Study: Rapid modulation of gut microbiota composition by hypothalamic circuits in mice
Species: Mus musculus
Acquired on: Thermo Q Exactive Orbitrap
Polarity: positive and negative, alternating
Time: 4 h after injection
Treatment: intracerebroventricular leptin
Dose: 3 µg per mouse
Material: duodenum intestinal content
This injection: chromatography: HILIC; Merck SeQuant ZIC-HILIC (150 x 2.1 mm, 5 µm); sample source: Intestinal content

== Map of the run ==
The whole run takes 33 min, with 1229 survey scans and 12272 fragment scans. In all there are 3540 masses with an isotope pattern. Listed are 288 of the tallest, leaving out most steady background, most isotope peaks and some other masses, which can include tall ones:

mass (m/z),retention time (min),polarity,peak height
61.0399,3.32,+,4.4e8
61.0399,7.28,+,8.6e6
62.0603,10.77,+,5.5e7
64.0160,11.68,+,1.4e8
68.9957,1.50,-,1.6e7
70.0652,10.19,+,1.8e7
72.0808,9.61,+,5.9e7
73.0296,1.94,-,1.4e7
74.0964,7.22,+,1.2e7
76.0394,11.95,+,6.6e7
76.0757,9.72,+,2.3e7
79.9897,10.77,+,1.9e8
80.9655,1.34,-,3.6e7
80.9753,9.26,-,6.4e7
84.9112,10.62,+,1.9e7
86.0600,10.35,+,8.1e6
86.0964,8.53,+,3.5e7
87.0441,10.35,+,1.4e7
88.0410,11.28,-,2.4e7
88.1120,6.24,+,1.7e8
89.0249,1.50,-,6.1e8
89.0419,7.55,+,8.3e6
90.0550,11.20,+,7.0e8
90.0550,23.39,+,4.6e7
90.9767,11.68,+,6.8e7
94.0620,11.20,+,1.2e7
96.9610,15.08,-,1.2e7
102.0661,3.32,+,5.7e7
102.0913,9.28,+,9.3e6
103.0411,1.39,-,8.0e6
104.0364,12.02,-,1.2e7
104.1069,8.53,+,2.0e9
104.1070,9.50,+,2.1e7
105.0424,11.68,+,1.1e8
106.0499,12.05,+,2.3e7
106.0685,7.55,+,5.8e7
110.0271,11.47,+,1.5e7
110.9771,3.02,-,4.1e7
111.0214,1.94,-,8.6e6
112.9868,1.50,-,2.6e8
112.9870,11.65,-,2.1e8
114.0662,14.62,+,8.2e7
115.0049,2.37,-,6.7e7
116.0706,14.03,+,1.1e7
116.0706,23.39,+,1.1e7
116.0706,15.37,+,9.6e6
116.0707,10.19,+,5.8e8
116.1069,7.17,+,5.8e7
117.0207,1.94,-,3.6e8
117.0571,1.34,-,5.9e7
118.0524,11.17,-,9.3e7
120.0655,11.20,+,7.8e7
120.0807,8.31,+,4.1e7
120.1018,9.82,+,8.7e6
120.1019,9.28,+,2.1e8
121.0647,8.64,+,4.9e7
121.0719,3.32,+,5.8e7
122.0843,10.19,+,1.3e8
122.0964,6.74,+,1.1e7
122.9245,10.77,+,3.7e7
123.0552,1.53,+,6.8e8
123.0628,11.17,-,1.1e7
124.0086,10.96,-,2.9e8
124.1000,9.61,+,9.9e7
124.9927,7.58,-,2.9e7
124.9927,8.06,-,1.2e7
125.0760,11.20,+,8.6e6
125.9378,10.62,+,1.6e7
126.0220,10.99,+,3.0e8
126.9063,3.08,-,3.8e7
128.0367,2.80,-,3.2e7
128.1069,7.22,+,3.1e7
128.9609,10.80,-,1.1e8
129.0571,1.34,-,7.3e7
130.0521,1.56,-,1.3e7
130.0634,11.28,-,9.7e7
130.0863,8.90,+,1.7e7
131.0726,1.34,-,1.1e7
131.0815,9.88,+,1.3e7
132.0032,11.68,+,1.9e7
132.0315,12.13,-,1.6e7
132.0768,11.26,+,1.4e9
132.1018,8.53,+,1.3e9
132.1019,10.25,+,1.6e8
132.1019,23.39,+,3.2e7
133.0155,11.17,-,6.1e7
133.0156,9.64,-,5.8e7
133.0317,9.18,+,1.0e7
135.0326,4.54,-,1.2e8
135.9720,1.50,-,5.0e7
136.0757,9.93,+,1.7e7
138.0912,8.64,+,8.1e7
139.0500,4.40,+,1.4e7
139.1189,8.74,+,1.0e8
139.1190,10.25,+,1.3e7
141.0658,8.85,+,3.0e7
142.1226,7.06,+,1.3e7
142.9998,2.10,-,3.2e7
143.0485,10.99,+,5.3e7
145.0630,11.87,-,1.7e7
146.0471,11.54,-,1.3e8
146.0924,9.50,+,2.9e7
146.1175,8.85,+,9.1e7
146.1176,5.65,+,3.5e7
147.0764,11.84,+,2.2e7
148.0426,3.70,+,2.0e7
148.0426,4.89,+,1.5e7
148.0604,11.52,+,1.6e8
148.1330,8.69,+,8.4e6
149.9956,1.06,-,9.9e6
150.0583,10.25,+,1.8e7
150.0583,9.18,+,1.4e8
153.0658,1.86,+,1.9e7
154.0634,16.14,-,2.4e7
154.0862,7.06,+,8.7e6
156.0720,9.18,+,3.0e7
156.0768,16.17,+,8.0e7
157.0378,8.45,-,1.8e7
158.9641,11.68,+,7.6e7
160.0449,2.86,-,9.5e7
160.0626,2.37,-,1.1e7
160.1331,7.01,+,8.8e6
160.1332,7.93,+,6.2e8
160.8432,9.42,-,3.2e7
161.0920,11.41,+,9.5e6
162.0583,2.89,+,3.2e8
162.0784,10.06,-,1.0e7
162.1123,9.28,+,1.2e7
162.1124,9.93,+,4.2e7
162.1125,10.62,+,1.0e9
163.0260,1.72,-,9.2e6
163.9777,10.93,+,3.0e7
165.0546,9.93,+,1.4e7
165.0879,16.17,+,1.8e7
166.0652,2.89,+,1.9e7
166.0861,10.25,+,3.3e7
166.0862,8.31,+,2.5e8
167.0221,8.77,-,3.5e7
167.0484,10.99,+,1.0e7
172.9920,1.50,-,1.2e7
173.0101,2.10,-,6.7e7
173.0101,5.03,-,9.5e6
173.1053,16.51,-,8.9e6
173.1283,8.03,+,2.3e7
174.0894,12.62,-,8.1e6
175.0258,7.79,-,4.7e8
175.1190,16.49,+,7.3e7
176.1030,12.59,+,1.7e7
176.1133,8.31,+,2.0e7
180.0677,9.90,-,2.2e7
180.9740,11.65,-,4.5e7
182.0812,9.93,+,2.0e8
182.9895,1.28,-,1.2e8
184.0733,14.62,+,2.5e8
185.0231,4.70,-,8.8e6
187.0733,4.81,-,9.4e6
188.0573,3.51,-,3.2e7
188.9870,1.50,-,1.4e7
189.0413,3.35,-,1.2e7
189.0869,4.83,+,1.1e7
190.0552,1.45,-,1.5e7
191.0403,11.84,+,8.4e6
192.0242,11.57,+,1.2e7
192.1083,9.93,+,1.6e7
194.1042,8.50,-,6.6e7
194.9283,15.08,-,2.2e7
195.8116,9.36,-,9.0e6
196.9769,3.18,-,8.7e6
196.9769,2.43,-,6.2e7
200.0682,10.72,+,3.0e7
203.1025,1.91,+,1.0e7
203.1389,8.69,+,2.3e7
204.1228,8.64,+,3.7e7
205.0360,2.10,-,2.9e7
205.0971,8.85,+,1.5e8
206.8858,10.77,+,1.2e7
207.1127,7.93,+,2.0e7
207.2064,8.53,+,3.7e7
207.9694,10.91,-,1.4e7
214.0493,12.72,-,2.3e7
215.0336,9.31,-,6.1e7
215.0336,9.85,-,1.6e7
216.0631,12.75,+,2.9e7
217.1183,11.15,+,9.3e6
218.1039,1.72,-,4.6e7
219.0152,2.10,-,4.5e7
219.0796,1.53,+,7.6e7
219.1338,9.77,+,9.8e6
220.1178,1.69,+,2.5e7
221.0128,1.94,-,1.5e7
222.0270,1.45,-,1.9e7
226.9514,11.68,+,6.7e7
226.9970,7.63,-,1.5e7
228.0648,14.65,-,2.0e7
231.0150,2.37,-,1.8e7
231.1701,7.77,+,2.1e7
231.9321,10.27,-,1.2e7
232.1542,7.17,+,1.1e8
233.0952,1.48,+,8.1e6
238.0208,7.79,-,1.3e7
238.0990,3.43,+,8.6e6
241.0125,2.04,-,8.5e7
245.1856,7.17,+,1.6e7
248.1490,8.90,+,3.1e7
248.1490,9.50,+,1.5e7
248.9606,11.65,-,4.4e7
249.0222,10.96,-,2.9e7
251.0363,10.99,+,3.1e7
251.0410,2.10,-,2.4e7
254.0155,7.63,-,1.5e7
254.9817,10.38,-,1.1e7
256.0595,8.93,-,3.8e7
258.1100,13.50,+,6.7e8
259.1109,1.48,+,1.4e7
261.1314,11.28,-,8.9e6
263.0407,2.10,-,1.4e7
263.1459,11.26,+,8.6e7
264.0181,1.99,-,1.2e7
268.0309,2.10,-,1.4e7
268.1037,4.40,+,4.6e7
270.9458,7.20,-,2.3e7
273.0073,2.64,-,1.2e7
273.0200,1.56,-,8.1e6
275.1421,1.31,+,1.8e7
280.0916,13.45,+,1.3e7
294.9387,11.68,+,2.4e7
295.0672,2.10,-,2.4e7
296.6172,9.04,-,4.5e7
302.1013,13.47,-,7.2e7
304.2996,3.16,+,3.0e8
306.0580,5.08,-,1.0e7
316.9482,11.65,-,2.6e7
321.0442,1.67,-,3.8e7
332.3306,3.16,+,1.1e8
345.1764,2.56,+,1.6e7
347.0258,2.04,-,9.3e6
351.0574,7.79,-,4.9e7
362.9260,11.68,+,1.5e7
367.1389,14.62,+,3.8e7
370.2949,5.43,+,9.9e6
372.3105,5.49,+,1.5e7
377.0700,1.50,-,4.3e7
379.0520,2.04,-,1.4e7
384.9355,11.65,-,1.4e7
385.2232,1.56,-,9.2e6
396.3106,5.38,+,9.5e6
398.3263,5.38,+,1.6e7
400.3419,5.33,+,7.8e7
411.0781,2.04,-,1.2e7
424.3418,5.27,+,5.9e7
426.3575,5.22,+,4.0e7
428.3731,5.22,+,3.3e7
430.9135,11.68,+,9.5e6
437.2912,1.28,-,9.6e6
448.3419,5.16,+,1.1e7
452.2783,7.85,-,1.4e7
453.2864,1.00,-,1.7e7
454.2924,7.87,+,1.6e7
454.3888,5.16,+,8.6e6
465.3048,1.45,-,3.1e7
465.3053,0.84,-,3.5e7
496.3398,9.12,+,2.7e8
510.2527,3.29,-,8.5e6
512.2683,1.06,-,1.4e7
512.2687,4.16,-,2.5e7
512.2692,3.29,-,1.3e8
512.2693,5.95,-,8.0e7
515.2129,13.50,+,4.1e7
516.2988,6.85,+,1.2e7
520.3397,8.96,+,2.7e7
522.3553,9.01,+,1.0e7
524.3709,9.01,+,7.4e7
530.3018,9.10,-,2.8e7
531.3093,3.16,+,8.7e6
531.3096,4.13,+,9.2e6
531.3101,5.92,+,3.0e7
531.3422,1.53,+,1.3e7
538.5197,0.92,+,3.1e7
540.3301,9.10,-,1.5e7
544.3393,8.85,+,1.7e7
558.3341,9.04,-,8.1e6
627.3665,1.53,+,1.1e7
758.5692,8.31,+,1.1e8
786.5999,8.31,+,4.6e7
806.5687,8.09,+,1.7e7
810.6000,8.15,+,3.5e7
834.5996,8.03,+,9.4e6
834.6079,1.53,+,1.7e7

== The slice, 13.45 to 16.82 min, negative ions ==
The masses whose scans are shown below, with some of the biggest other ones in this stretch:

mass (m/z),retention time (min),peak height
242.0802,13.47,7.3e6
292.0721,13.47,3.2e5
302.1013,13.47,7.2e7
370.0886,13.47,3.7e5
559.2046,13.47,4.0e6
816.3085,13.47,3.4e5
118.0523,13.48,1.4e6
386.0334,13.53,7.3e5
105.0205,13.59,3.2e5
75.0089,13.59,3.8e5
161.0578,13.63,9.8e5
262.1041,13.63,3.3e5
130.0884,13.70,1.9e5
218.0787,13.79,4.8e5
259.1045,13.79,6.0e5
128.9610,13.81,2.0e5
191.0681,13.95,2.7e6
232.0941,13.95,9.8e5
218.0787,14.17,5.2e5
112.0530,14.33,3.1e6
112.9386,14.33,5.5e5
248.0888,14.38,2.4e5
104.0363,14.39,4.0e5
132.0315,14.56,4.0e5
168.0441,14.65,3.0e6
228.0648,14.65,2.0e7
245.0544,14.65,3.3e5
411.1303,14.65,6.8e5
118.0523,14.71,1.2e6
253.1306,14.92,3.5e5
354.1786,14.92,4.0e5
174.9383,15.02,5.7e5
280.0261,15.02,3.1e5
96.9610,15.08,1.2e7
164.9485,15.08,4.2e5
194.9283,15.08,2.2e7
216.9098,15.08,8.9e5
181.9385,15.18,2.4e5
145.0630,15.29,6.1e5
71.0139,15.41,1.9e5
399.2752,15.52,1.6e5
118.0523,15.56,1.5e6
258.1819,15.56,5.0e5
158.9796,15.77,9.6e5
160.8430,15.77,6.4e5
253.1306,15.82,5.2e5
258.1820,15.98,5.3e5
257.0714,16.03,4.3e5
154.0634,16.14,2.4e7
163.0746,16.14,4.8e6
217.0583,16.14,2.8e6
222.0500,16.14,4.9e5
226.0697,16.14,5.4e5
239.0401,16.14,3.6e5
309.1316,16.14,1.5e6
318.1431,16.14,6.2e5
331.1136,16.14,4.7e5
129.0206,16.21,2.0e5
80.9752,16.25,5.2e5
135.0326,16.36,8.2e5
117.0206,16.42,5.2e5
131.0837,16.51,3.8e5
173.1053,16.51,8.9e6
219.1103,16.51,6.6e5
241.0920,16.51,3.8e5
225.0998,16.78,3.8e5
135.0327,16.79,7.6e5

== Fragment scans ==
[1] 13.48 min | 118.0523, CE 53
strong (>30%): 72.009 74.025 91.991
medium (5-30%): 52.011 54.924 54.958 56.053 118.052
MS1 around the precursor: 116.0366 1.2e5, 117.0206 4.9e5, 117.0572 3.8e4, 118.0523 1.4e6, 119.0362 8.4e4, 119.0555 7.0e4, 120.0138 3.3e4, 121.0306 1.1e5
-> Mass differences fit C2H6O to 72.009. Low-mass fragments fit 74.025 C2H4NO2-, 72.009 C2H2NO2-.

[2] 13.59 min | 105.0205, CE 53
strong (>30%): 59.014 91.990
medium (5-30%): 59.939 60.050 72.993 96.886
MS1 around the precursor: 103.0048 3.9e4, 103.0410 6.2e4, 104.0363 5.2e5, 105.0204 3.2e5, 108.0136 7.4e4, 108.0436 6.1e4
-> Low-mass fragments fit 72.993 C2HO3-, 59.014 C2H3O2-.

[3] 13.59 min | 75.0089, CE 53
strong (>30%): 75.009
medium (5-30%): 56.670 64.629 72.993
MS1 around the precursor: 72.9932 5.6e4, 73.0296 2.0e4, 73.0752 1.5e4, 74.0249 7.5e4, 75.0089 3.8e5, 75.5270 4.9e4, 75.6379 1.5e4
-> Composition C2H3O3-; not identified further. This scan alone may not settle the call.

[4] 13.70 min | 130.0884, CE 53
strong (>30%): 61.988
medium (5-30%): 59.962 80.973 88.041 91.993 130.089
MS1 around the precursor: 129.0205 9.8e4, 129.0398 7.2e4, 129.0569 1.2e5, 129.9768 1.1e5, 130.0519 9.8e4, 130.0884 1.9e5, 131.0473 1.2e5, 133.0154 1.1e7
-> Low-mass fragments fit 88.041 C3H6NO2-. The spectrum may be mixed.

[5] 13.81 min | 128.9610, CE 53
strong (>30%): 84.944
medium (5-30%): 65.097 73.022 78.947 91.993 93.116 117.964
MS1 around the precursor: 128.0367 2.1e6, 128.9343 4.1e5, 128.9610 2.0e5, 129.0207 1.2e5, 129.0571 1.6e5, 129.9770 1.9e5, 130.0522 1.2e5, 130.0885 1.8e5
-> Likely inorganic or metal-containing ion. Confidence 0.80. The spectrum may be mixed.

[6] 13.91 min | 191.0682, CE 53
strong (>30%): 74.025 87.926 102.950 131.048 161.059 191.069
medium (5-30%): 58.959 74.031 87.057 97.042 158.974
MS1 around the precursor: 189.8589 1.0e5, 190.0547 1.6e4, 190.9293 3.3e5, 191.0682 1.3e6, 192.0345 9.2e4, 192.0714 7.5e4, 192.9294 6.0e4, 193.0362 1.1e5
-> Mass differences fit CH2O to 161.059, C2H4O2 to 131.048. Low-mass fragments fit 74.025 C2H4NO2-.

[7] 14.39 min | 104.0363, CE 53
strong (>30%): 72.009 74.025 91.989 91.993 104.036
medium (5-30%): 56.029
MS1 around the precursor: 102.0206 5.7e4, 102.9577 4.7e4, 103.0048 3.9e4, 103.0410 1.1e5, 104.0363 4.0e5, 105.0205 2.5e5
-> Mass differences fit CH2O to 74.025, CH4O to 72.009. Low-mass fragments fit 74.025 C2H4NO2-, 72.009 C2H2NO2-.

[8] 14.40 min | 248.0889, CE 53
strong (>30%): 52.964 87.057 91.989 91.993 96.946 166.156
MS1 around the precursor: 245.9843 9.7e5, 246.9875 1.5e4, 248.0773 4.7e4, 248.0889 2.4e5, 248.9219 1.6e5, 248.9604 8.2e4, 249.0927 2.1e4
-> Ion formula probably C8H14N3O6-. This scan alone may not settle the call. Much of the strong signal is not assigned to this ion.

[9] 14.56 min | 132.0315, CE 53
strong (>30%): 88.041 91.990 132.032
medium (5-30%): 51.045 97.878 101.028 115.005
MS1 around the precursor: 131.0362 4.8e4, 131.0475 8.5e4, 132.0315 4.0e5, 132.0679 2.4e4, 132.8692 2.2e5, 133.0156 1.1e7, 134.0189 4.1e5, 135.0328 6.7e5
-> Mass differences fit NH3 to 115.005, CO2 to 88.041.

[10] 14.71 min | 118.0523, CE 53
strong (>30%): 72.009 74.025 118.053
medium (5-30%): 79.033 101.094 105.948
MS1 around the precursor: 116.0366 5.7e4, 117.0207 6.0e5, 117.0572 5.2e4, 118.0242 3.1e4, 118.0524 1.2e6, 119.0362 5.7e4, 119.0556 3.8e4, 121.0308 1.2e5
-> Low-mass fragments fit 74.025 C2H4NO2-, 72.009 C2H2NO2-.

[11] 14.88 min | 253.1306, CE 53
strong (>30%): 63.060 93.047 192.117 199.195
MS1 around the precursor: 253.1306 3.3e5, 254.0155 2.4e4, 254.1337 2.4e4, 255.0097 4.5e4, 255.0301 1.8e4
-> Ion formula probably C11H17N4O3-. This scan alone may not settle the call. Much of the strong signal is not assigned to this ion.

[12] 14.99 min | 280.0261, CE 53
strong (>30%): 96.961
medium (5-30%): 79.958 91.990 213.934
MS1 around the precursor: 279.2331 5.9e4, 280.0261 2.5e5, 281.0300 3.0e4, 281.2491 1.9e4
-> Likely inorganic or metal-containing ion. Confidence 0.80.

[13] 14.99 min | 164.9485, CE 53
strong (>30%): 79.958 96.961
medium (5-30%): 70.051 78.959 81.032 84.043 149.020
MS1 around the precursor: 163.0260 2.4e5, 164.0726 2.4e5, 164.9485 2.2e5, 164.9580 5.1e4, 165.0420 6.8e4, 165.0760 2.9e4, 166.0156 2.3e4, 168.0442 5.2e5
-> Likely inorganic or metal-containing ion. Confidence 0.80.

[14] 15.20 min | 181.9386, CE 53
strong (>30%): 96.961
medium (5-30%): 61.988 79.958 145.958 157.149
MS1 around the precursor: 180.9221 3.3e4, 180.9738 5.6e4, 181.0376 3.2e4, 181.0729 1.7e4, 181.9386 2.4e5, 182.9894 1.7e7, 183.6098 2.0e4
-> Likely inorganic or metal-containing ion. Confidence 0.80.

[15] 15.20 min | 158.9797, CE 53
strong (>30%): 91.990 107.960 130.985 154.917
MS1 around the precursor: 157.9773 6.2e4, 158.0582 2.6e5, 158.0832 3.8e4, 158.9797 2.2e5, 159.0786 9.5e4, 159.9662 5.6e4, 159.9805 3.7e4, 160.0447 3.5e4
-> Likely inorganic or metal-containing ion. Confidence 0.65.

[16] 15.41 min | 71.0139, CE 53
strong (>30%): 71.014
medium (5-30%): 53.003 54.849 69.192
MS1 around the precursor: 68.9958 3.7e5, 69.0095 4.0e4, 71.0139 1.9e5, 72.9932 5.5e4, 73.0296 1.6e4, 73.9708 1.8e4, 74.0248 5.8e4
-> Ion formula probably C3H3O2-. May be an in-source fragment. Confidence 0.77.
Peak formulas, by exact mass: m/z 71.014 C3H3O2- (precursor) | m/z 53.003 C3HO- (H2O lost)

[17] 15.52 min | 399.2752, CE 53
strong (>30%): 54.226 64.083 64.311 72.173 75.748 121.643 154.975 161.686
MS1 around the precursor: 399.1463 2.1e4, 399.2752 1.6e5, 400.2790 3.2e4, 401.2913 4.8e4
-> Ion formula probably C22H39O6-. This scan alone may not settle the call. Much of the strong signal is not assigned to this ion.

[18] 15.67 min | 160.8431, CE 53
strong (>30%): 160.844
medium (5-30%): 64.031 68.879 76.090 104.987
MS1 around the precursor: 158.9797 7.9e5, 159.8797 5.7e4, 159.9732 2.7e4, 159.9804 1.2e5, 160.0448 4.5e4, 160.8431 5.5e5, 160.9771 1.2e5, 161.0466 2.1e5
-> Likely inorganic or metal-containing ion. This scan alone may not settle the call. Confidence 0.78.

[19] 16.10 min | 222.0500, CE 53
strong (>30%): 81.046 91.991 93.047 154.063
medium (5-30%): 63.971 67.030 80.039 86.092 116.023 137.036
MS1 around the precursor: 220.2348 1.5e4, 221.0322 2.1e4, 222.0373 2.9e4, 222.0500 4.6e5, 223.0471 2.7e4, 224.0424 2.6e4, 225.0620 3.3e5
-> Low-mass fragments fit 81.046 C4H5N2-, 67.030 C3H3N2-.

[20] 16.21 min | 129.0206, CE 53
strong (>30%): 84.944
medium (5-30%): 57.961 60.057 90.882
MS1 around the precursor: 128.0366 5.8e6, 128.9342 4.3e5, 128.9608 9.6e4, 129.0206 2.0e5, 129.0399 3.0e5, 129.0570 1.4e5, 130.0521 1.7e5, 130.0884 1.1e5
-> Likely inorganic or metal-containing ion. Confidence 0.65. The spectrum may be mixed.

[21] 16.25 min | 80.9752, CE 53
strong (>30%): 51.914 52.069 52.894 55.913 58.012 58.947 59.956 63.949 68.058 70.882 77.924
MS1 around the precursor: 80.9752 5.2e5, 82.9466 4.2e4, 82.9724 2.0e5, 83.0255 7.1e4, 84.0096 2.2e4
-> Likely inorganic or metal-containing ion. Confidence 0.65.

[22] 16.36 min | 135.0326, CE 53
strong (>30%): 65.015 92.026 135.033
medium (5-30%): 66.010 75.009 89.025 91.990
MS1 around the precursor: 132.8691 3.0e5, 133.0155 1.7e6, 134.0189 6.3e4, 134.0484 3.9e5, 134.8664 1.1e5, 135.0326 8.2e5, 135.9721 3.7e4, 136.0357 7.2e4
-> Mass differences fit HNCO to 92.026.

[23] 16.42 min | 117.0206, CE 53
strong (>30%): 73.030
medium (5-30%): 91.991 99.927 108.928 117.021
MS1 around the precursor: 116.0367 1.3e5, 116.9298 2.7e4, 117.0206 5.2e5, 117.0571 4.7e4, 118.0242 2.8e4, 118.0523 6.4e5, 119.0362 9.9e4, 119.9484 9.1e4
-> Ion formula probably C5HN4-. Another ion of the same compound would help confirm this.

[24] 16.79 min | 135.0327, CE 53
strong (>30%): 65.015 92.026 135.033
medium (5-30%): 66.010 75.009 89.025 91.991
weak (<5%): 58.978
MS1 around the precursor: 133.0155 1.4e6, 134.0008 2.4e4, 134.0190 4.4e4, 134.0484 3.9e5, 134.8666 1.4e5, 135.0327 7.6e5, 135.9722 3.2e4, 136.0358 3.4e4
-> Mass differences fit HNCO to 92.026.

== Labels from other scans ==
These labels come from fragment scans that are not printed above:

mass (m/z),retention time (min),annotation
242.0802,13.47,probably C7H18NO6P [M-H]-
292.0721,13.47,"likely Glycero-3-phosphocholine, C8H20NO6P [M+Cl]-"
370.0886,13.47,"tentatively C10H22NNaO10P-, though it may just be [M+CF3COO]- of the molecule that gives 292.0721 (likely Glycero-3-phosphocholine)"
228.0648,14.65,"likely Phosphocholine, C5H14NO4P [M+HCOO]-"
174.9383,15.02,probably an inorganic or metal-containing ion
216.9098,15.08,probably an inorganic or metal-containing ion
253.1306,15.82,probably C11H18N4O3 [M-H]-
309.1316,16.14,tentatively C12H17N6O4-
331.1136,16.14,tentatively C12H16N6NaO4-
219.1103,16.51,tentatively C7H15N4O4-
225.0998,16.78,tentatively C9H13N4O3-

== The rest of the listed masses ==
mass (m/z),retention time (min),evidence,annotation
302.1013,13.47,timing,probably [M+HCOO]- of the molecule that gives 292.0721 (likely Glycero-3-phosphocholine)
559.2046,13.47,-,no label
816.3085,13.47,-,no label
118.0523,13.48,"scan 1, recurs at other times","no label (perhaps background, or a peak's tail)"
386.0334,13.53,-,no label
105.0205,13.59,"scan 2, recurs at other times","no label (perhaps background, or a peak's tail)"
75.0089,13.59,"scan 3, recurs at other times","probably C2H3O3- (perhaps background, or a peak's tail)"
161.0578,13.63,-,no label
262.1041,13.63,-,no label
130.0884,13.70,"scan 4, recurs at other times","no label (perhaps background, or a peak's tail)"
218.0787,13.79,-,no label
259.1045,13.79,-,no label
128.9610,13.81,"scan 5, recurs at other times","probably an inorganic or metal-containing ion (perhaps background, or a peak's tail)"
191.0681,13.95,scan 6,no label
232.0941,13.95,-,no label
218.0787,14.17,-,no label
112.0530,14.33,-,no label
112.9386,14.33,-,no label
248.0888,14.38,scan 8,tentatively C8H14N3O6- (the spectrum may be mixed)
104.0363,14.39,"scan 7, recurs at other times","no label (perhaps background, or a peak's tail)"
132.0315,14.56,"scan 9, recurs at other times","no label (perhaps background, or a peak's tail)"
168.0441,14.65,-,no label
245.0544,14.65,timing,probably [M+NO3]- of the molecule that gives 228.0648 (likely Phosphocholine)
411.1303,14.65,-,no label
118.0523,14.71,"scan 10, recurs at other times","no label (perhaps background, or a peak's tail)"
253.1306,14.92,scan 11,tentatively C11H17N4O3- (the spectrum may be mixed)
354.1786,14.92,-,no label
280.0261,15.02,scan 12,probably an inorganic or metal-containing ion
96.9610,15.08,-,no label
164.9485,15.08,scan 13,probably an inorganic or metal-containing ion
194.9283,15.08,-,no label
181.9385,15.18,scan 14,probably an inorganic or metal-containing ion
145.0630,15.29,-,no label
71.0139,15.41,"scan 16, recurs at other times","tentatively C3H3O2- (perhaps background, or a peak's tail)"
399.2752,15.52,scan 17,tentatively C22H39O6- (the spectrum may be mixed)
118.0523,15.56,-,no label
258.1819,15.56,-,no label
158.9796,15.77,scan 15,probably an inorganic or metal-containing ion
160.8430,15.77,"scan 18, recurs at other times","probably an inorganic or metal-containing ion (perhaps background, or a peak's tail)"
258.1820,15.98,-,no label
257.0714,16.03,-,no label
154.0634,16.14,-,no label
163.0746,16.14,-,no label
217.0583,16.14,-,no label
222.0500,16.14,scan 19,no label
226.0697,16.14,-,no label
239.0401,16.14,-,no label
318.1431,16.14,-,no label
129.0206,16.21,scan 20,probably an inorganic or metal-containing ion
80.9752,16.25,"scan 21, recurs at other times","probably an inorganic or metal-containing ion (perhaps background, or a peak's tail)"
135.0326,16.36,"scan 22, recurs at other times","no label (perhaps background, or a peak's tail)"
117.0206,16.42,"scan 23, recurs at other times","tentatively C5HN4- (perhaps background, or a peak's tail)"
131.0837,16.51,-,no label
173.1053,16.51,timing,probably [M-H]- of the molecule that gives 219.1103 (tentatively C6H14N4O2)
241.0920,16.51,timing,probably [M-H+HCOONa]- of the molecule that gives 219.1103 (tentatively C6H14N4O2)
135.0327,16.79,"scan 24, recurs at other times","no label (perhaps background, or a peak's tail)"

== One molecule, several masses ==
- At 13.47 min, 2 masses probably come from one molecule, likely Glycero-3-phosphocholine (C8H20NO6P): 292.0721 [M+Cl]- and 302.1013 [M+HCOO]-.
- At 14.65 min, 2 masses probably come from one molecule, likely Phosphocholine (C5H14NO4P): 228.0648 [M+HCOO]- and 245.0544 [M+NO3]-.
- At 16.51 min, 3 masses probably come from one molecule, C6H14N4O2: 219.1103 [M+HCOO]-, 173.1053 [M-H]- and 241.0920 [M-H+HCOONa]-.